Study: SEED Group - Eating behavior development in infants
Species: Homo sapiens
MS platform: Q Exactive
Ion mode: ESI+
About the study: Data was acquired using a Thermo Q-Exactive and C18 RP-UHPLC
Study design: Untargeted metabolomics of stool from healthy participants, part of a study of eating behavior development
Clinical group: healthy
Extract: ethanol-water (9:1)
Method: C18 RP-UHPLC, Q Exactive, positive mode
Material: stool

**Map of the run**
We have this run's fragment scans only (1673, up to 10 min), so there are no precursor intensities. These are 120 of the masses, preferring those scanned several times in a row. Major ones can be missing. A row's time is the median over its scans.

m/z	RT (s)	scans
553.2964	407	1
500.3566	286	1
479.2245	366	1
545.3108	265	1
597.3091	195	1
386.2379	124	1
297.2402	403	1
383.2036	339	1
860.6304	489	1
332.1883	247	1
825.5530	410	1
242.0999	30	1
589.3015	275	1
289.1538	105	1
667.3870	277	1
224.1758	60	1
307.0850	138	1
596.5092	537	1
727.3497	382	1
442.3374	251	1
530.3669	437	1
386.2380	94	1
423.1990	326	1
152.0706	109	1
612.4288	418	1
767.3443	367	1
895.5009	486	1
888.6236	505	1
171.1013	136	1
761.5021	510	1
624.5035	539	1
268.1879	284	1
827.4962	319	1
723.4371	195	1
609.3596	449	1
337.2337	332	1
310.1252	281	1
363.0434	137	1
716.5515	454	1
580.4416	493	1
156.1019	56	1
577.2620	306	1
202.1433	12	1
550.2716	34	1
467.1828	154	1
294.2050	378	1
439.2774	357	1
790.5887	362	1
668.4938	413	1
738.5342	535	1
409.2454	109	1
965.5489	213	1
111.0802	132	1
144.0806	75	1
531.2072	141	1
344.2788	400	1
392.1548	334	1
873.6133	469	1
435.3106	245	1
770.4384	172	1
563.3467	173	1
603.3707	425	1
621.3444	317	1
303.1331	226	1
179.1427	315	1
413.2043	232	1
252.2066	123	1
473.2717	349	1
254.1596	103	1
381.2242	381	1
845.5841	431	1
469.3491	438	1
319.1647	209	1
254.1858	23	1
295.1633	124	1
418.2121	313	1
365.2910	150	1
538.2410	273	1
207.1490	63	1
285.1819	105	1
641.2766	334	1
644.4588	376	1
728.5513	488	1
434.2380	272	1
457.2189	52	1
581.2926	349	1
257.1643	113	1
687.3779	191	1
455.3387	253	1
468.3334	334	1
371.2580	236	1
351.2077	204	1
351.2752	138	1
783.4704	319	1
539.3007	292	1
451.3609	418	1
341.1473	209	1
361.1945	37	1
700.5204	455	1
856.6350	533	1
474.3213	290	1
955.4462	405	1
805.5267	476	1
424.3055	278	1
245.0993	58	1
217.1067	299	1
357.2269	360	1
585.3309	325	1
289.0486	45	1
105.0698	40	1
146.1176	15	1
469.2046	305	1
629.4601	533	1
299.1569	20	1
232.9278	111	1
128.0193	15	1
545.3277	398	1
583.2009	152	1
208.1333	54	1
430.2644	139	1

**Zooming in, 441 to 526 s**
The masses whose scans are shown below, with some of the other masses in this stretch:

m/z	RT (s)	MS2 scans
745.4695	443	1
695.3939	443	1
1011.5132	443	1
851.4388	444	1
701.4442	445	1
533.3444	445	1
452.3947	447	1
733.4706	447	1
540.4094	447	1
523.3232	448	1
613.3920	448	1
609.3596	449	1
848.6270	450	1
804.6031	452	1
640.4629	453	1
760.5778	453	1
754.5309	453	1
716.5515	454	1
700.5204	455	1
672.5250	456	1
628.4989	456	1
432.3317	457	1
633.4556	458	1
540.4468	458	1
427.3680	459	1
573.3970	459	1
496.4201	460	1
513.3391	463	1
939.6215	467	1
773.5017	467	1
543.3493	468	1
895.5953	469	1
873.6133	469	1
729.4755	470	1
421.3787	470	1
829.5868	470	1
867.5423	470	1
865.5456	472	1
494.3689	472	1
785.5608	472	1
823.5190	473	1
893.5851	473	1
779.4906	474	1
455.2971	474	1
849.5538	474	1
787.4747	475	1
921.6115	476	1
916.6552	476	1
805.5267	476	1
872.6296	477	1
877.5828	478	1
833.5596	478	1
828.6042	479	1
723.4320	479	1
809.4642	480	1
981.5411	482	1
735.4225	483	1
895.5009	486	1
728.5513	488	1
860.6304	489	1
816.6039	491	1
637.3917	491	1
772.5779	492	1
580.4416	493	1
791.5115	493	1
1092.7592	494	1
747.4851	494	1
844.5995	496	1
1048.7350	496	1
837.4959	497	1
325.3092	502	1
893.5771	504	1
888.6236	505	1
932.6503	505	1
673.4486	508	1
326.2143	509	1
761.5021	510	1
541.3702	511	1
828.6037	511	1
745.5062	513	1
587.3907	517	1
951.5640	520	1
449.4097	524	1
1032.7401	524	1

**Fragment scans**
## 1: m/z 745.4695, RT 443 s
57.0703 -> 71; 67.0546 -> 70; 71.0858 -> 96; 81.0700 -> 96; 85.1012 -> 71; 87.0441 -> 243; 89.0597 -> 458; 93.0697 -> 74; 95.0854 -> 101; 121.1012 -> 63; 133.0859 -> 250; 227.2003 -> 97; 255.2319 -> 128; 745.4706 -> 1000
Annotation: Likely formula C37H70O13 ([M+Na]+, ion C37H70NaO13+). Another ion of the same compound would help confirm this.

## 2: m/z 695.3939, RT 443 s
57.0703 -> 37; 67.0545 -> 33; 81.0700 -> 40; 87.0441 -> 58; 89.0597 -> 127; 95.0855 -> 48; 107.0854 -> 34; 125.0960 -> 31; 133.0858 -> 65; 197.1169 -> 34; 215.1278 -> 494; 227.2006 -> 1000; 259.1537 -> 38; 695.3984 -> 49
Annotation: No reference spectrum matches. Tentative formulas, best first: C44H55O7+, score 0.41. Small ions: 89.0597 C4H9O2+, 87.0441 C4H7O2+.

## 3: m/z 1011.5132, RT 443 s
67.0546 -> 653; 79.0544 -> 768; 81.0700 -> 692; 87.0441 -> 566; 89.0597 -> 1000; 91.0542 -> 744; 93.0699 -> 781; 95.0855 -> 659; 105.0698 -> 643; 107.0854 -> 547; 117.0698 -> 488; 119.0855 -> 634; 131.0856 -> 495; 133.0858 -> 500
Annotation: Likely formula C49H80O20 ([M+Na]+, ion C49H80NaO20+). Another ion of the same compound would help confirm this.

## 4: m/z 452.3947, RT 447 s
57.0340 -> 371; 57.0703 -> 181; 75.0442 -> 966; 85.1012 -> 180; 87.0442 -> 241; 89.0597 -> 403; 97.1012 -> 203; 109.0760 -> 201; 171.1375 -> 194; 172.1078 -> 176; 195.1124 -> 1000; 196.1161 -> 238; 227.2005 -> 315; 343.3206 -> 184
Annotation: Tentative composition C24H54NO6+. Likely class: Organooxygen compounds. A better scan would help confirm this.

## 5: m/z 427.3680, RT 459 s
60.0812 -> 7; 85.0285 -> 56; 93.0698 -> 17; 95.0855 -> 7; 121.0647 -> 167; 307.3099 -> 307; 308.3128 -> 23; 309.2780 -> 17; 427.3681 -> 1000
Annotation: Tentative composition C28H47N2O+.

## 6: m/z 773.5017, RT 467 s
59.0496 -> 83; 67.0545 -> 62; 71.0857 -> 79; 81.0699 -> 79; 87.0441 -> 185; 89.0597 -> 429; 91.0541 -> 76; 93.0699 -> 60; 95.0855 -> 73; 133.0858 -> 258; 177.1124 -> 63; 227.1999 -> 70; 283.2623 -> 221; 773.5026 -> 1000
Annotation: Likely formula C39H74O13 ([M+Na]+, ion C39H74NaO13+). Another ion of the same compound would help confirm this.

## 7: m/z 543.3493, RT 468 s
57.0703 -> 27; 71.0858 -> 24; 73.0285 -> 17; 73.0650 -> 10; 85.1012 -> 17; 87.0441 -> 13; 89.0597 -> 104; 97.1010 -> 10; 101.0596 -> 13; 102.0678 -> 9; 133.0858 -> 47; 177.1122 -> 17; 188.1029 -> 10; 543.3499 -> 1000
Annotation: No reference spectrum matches. Formula: undetermined. Small ions: 89.0597 C4H9O2+, 85.1012 C6H13+, 73.0285 C3H5O2+, 71.0858 C5H11+, 57.0703 C4H9+.

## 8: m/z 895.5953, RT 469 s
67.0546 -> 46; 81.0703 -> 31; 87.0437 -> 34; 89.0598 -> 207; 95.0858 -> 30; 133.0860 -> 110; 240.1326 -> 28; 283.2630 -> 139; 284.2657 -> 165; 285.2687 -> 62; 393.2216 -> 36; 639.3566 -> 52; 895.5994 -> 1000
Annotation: Tentatively CCCCCCCCCCCCCCCC(=O)OCCOCCOCCOCCOCCOCCOCCOCCOCCOCCOCCOCCOCCOCCO or a related isomer (C44H88O16, [M+Na]+). Another ion of the same compound would help confirm this.

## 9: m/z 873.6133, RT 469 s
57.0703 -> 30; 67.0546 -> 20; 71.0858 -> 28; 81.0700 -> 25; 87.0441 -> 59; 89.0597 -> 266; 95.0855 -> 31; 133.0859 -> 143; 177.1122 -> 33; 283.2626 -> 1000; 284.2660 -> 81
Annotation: Comes out with scan 8, and the two masses fit one molecule, C44H88O16, as [M+Na]+ there and [M+H]+ here. Tentatively CCCCCCCCCCCCCCCC(=O)OCCOCCOCCOCCOCCOCCOCCOCCOCCOCCOCCOCCOCCOCCO or a related isomer (C44H88O16, [M+H]+).

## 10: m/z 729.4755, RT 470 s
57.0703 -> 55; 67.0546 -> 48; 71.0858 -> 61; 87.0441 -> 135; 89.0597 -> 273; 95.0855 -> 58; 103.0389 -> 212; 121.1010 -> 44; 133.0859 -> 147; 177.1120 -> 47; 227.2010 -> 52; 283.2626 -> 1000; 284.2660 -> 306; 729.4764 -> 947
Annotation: Likely formula C37H70O12 ([M+Na]+, ion C37H70NaO12+). Another ion of the same compound would help confirm this.

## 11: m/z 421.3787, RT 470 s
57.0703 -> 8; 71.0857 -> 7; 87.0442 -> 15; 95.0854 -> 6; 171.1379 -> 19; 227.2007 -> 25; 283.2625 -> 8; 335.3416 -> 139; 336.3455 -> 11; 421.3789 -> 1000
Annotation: Tentative composition C26H49N2O2+.

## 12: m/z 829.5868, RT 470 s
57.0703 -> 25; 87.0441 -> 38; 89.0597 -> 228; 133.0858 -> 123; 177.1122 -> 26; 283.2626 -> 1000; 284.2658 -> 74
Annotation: Tentatively CCCCCCCCCCCCCCCC(=O)OCCOCCOCCOCCOCCOCCOCCOCCOCCOCCOCCOCCOCCO or a related isomer (C42H84O15, [M+H]+).

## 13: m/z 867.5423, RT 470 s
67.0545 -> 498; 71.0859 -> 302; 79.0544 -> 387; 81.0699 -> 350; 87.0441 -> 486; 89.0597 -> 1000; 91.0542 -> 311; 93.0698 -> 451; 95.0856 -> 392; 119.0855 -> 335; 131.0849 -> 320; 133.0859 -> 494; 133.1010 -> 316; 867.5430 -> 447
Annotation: Elutes with scan 12, and together they fit one molecule, C42H84O15, as [M+H]+ there and [M+K]+ here. Tentatively CCCCCCCCCCCCCCCC(=O)OCCOCCOCCOCCOCCOCCOCCOCCOCCOCCOCCOCCOCCO or a related isomer (C42H84O15, [M+K]+). Another ion of the same compound would help confirm this.

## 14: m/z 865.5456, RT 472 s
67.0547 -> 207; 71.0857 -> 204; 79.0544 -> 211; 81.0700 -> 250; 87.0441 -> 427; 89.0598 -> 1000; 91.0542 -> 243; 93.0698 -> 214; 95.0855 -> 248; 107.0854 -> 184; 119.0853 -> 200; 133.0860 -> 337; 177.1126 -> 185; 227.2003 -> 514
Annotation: Likely formula C42H82O16 ([M+Na]+, ion C42H82NaO16+). Likely class: Carboxylic acids and derivatives. Another ion of the same compound would help confirm this.

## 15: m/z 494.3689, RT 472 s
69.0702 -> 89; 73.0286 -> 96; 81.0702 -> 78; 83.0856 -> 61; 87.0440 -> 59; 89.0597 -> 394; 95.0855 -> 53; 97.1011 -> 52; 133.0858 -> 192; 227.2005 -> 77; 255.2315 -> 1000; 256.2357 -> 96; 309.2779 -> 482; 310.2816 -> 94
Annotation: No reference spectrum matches. Formula: undetermined. Small ions: 89.0597 C4H9O2+, 83.0856 C6H11+, 81.0702 C6H9+, 73.0286 C3H5O2+, 69.0702 C5H9+.

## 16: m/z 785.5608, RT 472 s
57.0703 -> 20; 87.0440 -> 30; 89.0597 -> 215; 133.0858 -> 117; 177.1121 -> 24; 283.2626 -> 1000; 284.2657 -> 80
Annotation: [M+H]+ of C40H80O14; probably CCCCCCCCCCCCCCCC(=O)OCCOCCOCCOCCOCCOCCOCCOCCOCCOCCOCCOCCO or a near isomer.

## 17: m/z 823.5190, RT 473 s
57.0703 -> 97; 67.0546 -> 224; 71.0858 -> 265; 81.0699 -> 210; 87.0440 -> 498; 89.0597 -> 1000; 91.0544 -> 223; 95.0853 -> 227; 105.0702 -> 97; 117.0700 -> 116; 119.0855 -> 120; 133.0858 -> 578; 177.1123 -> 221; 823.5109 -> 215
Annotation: Elutes with scan 16, and together they fit one molecule, C40H80O14, as [M+H]+ there and [M+K]+ here. Without that clue: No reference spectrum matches. Formula: undetermined. Small ions: 95.0853 C7H11+, 89.0597 C4H9O2+, 87.0440 C4H7O2+, 71.0858 C5H11+, 67.0546 C5H7+.

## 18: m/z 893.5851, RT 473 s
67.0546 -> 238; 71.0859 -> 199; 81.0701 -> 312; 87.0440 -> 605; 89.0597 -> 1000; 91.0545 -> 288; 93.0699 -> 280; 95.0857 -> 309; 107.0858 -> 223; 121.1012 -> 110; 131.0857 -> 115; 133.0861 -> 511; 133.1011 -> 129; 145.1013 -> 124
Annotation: Tentative composition C44H86NaO16+. Another ion of the same compound would help confirm this.

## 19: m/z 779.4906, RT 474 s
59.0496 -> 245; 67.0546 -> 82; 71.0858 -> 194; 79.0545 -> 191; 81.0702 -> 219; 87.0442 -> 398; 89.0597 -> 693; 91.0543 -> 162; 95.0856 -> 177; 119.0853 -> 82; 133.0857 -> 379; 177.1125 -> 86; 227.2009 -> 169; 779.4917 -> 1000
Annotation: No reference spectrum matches. Formula: undetermined. Small ions: 89.0597 C4H9O2+, 87.0442 C4H7O2+, 81.0702 C6H9+, 71.0858 C5H11+, 59.0496 C3H7O+.

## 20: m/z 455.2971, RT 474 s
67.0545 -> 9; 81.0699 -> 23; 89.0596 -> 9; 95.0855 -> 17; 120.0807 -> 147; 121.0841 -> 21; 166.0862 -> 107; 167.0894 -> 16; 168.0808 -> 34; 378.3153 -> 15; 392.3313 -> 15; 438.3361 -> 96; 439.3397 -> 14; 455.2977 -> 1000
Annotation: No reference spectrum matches. Formula: undetermined. Small ions: 120.0807 C8H10N+, 95.0855 C7H11+, 89.0596 C4H9O2+, 81.0699 C6H9+, 67.0545 C5H7+.

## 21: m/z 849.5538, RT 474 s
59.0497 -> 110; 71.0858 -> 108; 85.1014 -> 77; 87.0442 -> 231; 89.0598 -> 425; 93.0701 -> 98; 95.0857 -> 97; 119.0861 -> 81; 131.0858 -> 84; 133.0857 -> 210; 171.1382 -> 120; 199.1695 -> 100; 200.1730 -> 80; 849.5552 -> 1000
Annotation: Tentatively CCCCCCCCCC(=O)OCCOCCOCCOCCOCCOCCOCCOCCOCCOCCOCCOCCOC(=O)CCCCCCC or a related isomer (C42H82O15, [M+Na]+). Another ion of the same compound would help confirm this.

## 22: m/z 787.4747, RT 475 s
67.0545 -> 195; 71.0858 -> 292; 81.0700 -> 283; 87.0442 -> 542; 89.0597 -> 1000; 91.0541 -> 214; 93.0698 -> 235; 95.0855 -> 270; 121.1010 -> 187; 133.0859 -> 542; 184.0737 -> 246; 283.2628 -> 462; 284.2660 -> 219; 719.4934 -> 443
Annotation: Tentative composition C39H63N8O9+. The call may need more than this one scan.

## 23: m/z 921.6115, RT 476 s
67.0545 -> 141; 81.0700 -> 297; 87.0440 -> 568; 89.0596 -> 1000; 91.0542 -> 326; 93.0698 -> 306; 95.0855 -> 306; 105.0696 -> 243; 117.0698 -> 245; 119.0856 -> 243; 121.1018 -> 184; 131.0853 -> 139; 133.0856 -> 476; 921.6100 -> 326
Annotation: [M+Na]+ of C46H90O16; probably CCCCCCCCC=CCCCCCCCC(=O)OCCOCCOCCOCCOCCOCCOCCOCCOCCOCCOCCOCCOCCOCCO or a near isomer. Another ion of the same compound would help confirm this.

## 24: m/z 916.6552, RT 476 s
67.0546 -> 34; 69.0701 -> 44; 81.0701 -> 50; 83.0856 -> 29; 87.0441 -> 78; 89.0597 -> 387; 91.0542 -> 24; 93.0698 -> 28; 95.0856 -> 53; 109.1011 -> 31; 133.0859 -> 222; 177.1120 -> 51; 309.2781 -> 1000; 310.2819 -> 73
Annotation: Appears at about the same time as scan 23, and the two masses fit one molecule, C46H90O16, as [M+Na]+ there and [M+NH4]+ here. [M+NH4]+ of C46H90O16; probably CCCCCCCCC=CCCCCCCCC(=O)OCCOCCOCCOCCOCCOCCOCCOCCOCCOCCOCCOCCOCCOCCO or a near isomer.

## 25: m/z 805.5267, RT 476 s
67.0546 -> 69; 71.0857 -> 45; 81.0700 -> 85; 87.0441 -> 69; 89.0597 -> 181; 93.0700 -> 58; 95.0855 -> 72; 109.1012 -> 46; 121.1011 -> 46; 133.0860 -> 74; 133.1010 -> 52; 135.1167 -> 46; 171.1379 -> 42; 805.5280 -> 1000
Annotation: Likely formula C40H78O14 ([M+Na]+, ion C40H78NaO14+). Another ion of the same compound would help confirm this.

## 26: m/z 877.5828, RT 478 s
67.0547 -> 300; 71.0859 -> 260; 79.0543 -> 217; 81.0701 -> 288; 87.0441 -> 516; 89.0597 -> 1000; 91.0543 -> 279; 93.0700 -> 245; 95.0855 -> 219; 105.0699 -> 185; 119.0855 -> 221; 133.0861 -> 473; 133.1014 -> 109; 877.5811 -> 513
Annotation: Tentative composition C44H86NaO15+. Another ion of the same compound would help confirm this.

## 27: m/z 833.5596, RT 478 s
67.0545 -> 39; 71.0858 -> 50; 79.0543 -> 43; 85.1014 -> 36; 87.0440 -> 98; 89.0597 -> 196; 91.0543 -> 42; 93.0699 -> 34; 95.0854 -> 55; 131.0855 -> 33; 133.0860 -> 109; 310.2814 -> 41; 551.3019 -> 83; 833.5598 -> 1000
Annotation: Tentative composition C42H82NaO14+. Another ion of the same compound would help confirm this.

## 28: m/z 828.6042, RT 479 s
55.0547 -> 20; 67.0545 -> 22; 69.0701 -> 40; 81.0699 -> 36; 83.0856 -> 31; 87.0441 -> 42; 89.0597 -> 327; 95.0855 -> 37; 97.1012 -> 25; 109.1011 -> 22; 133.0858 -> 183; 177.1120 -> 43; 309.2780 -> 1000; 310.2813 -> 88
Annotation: Tentatively CCCCCCCCC=CCCCCCCCC(=O)OCCOCCOCCOCCOCCOCCOCCOCCOCCOCCOCCOCCO or a related isomer (C42H82O14, [M+NH4]+).

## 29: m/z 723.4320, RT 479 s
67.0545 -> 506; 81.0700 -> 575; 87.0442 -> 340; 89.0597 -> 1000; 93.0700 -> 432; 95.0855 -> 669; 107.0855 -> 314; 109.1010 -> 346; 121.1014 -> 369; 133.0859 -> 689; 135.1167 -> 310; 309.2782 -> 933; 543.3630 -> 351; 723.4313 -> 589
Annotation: Tentative composition C39H63O12+. A better scan would help confirm this.

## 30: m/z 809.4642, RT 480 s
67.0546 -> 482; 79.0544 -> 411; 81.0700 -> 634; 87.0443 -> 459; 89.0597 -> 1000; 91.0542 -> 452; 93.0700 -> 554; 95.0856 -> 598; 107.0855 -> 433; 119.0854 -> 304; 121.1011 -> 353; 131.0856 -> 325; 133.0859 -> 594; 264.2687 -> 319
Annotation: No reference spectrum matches. Formula: undetermined. Small ions: 95.0856 C7H11+, 93.0700 C7H9+, 89.0597 C4H9O2+, 81.0700 C6H9+, 67.0546 C5H7+.

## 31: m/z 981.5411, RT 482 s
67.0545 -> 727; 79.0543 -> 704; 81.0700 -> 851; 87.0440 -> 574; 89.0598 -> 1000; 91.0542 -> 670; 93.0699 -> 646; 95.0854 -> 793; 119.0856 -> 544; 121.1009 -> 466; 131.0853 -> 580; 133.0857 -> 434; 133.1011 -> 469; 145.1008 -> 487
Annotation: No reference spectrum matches. Formula: undetermined. Small ions: 95.0854 C7H11+, 89.0598 C4H9O2+, 81.0700 C6H9+, 79.0543 C6H7+, 67.0545 C5H7+.

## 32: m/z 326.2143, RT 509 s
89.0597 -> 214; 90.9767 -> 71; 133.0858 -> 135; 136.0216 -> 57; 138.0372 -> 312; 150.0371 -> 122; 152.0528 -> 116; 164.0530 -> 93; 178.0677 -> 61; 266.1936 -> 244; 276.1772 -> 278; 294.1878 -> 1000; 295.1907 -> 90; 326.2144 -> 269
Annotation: Likely formula C18H31NO2S ([M+H]+, ion C18H32NO2S+).
Candidates for C18H31NO2S [M+H]+, with the chance of each:
  CCCCCCCCCCCCCc1scnc1C(=O)OC (in silico): 0.17
  other: 0.83

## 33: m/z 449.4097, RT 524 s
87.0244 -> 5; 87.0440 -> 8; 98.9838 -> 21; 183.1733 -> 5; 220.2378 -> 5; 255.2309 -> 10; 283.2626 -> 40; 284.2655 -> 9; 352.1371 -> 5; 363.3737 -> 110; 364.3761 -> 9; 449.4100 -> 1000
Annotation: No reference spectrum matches. Tentative formulas, best first: C28H53N2O2+, score 0.87. Top candidate: [M+H]+ of C28H52N2O2. Small ions: 87.0440 C4H7O2+.

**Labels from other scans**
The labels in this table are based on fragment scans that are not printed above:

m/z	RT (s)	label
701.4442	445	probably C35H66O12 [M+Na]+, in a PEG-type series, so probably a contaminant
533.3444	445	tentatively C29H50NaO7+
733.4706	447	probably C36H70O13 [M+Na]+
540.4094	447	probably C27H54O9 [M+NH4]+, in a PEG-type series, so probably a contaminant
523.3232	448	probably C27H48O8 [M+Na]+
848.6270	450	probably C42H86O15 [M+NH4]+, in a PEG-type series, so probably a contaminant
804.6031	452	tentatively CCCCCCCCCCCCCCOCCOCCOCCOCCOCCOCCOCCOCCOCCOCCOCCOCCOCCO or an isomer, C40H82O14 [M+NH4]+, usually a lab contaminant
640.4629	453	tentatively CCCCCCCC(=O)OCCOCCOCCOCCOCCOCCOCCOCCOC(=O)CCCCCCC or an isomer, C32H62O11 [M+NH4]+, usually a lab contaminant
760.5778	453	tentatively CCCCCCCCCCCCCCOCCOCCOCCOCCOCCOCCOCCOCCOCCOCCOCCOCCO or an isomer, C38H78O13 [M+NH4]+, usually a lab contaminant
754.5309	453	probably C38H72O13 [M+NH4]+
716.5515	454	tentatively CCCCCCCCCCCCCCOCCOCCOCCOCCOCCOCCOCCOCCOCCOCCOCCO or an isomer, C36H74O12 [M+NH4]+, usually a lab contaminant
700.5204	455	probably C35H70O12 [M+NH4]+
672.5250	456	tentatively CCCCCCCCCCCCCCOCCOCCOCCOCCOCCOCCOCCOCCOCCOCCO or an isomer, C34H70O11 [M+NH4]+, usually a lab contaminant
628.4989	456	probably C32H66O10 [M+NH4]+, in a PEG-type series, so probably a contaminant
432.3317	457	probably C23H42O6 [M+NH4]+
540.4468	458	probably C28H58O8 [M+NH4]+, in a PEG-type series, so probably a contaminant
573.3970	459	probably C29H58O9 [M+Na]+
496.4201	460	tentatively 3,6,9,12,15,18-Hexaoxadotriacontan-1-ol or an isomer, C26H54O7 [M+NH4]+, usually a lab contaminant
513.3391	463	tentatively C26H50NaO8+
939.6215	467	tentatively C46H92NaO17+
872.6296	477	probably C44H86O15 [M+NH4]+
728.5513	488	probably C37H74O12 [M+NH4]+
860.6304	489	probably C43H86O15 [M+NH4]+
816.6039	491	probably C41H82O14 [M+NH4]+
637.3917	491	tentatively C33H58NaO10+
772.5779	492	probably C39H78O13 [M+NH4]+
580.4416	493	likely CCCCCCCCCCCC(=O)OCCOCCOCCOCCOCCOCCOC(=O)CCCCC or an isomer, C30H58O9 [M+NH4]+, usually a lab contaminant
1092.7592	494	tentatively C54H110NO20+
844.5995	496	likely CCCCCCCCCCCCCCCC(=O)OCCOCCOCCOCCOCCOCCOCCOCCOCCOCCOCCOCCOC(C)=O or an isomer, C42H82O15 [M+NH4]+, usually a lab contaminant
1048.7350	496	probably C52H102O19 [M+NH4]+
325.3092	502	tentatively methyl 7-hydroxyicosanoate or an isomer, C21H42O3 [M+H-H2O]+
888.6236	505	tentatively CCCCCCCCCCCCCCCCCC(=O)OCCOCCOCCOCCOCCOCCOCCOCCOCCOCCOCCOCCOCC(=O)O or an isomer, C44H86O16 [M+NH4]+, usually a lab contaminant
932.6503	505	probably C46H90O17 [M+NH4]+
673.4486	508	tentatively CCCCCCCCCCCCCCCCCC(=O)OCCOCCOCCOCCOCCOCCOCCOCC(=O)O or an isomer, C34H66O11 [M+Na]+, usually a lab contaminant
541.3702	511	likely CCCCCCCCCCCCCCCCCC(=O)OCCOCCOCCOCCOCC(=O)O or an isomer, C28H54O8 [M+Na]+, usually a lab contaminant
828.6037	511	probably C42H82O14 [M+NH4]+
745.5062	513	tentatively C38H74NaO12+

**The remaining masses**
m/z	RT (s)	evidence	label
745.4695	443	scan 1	probably C37H70O13 [M+Na]+, in a PEG-type series, so probably a contaminant
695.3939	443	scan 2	unassigned
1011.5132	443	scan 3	probably C49H80O20 [M+Na]+
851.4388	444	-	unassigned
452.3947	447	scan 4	tentatively C24H54NO6+, in a PEG-type series, so probably a contaminant
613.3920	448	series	likely an ethoxylated polymer, in a series with steps of C2H4O
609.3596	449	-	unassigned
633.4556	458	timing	probably [M+Na]+ of the molecule that gives 628.4989 (C32H66O10), in a PEG-type series, so probably a contaminant
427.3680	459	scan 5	tentatively C28H47N2O+
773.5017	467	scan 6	probably C39H74O13 [M+Na]+
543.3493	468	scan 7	unassigned
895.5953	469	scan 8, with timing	probably [M+Na]+ of the molecule that gives 873.6133 (C44H88O16), usually a lab contaminant
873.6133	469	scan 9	tentatively CCCCCCCCCCCCCCCC(=O)OCCOCCOCCOCCOCCOCCOCCOCCOCCOCCOCCOCCOCCOCCO or an isomer, C44H88O16 [M+H]+, usually a lab contaminant
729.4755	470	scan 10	probably C37H70O12 [M+Na]+
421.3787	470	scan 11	tentatively C26H49N2O2+
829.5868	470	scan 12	tentatively CCCCCCCCCCCCCCCC(=O)OCCOCCOCCOCCOCCOCCOCCOCCOCCOCCOCCOCCOCCO or an isomer, C42H84O15 [M+H]+, usually a lab contaminant
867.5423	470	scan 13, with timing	probably [M+K]+ of the molecule that gives 829.5868 (C42H84O15), usually a lab contaminant
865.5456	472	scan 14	probably C42H82O16 [M+Na]+
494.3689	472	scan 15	unassigned
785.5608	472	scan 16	likely CCCCCCCCCCCCCCCC(=O)OCCOCCOCCOCCOCCOCCOCCOCCOCCOCCOCCOCCO or an isomer, C40H80O14 [M+H]+, usually a lab contaminant
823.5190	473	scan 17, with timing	probably [M+K]+ of the molecule that gives 785.5608 (C40H80O14), usually a lab contaminant
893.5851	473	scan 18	tentatively C44H86NaO16+
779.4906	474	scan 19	unassigned
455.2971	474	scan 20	unassigned
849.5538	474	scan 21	tentatively CCCCCCCCCC(=O)OCCOCCOCCOCCOCCOCCOCCOCCOCCOCCOCCOCCOC(=O)CCCCCCC or an isomer, C42H82O15 [M+Na]+, usually a lab contaminant
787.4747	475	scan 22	tentatively C39H63N8O9+
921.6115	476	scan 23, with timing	probably [M+Na]+ of the molecule that gives 916.6552 (C46H90O16), usually a lab contaminant
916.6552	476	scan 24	likely CCCCCCCCC=CCCCCCCCC(=O)OCCOCCOCCOCCOCCOCCOCCOCCOCCOCCOCCOCCOCCOCCO or an isomer, C46H90O16 [M+NH4]+, usually a lab contaminant
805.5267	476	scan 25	probably C40H78O14 [M+Na]+
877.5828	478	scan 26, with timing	probably [M+Na]+ of the molecule that gives 872.6296 (C44H86O15)
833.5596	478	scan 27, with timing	probably [M+Na]+ of the molecule that gives 828.6042 (C42H82O14), usually a lab contaminant
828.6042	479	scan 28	tentatively CCCCCCCCC=CCCCCCCCC(=O)OCCOCCOCCOCCOCCOCCOCCOCCOCCOCCOCCOCCO or an isomer, C42H82O14 [M+NH4]+, usually a lab contaminant
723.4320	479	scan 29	tentatively C39H63O12+
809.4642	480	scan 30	unassigned
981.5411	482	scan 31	unassigned
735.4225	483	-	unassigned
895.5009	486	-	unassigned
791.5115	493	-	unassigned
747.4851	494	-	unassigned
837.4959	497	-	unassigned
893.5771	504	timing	probably [M+Na]+ of the molecule that gives 888.6236 (C44H86O16), usually a lab contaminant
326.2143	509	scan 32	probably C18H31NO2S [M+H]+
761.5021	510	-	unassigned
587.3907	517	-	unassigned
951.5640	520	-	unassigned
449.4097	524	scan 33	unassigned
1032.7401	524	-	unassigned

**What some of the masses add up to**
- At 456 s, 2 masses probably come from one molecule, C32H66O10, in a PEG-type series, so probably a contaminant: 628.4989 [M+NH4]+ and 633.4556 [M+Na]+.
- At 469 s, 2 masses probably come from one molecule, tentatively CCCCCCCCCCCCCCCC(=O)OCCOCCOCCOCCOCCOCCOCCOCCOCCOCCOCCOCCOCCOCCO or an isomer (C44H88O16), usually a lab contaminant: 873.6133 [M+H]+ and 895.5953 [M+Na]+.
- At 470 s, 2 masses probably come from one molecule, tentatively CCCCCCCCCCCCCCCC(=O)OCCOCCOCCOCCOCCOCCOCCOCCOCCOCCOCCOCCOCCO or an isomer (C42H84O15), usually a lab contaminant: 829.5868 [M+H]+ and 867.5423 [M+K]+.
- At 472 s, 2 masses probably come from one molecule, likely CCCCCCCCCCCCCCCC(=O)OCCOCCOCCOCCOCCOCCOCCOCCOCCOCCOCCOCCO or an isomer (C40H80O14), usually a lab contaminant: 785.5608 [M+H]+ and 823.5190 [M+K]+.
- At 476 s, 2 masses probably come from one molecule, likely CCCCCCCCC=CCCCCCCCC(=O)OCCOCCOCCOCCOCCOCCOCCOCCOCCOCCOCCOCCOCCOCCO or an isomer (C46H90O16), usually a lab contaminant: 916.6552 [M+NH4]+ and 921.6115 [M+Na]+.
- At 477 s, 2 masses probably come from one molecule, C44H86O15: 872.6296 [M+NH4]+ and 877.5828 [M+Na]+.
- At 479 s, 2 masses probably come from one molecule, tentatively CCCCCCCCC=CCCCCCCCC(=O)OCCOCCOCCOCCOCCOCCOCCOCCOCCOCCOCCOCCO or an isomer (C42H82O14), usually a lab contaminant: 828.6042 [M+NH4]+ and 833.5596 [M+Na]+.
- At 505 s, 2 masses probably come from one molecule, tentatively CCCCCCCCCCCCCCCCCC(=O)OCCOCCOCCOCCOCCOCCOCCOCCOCCOCCOCCOCCOCC(=O)O or an isomer (C44H86O16), usually a lab contaminant: 888.6236 [M+NH4]+ and 893.5771 [M+Na]+.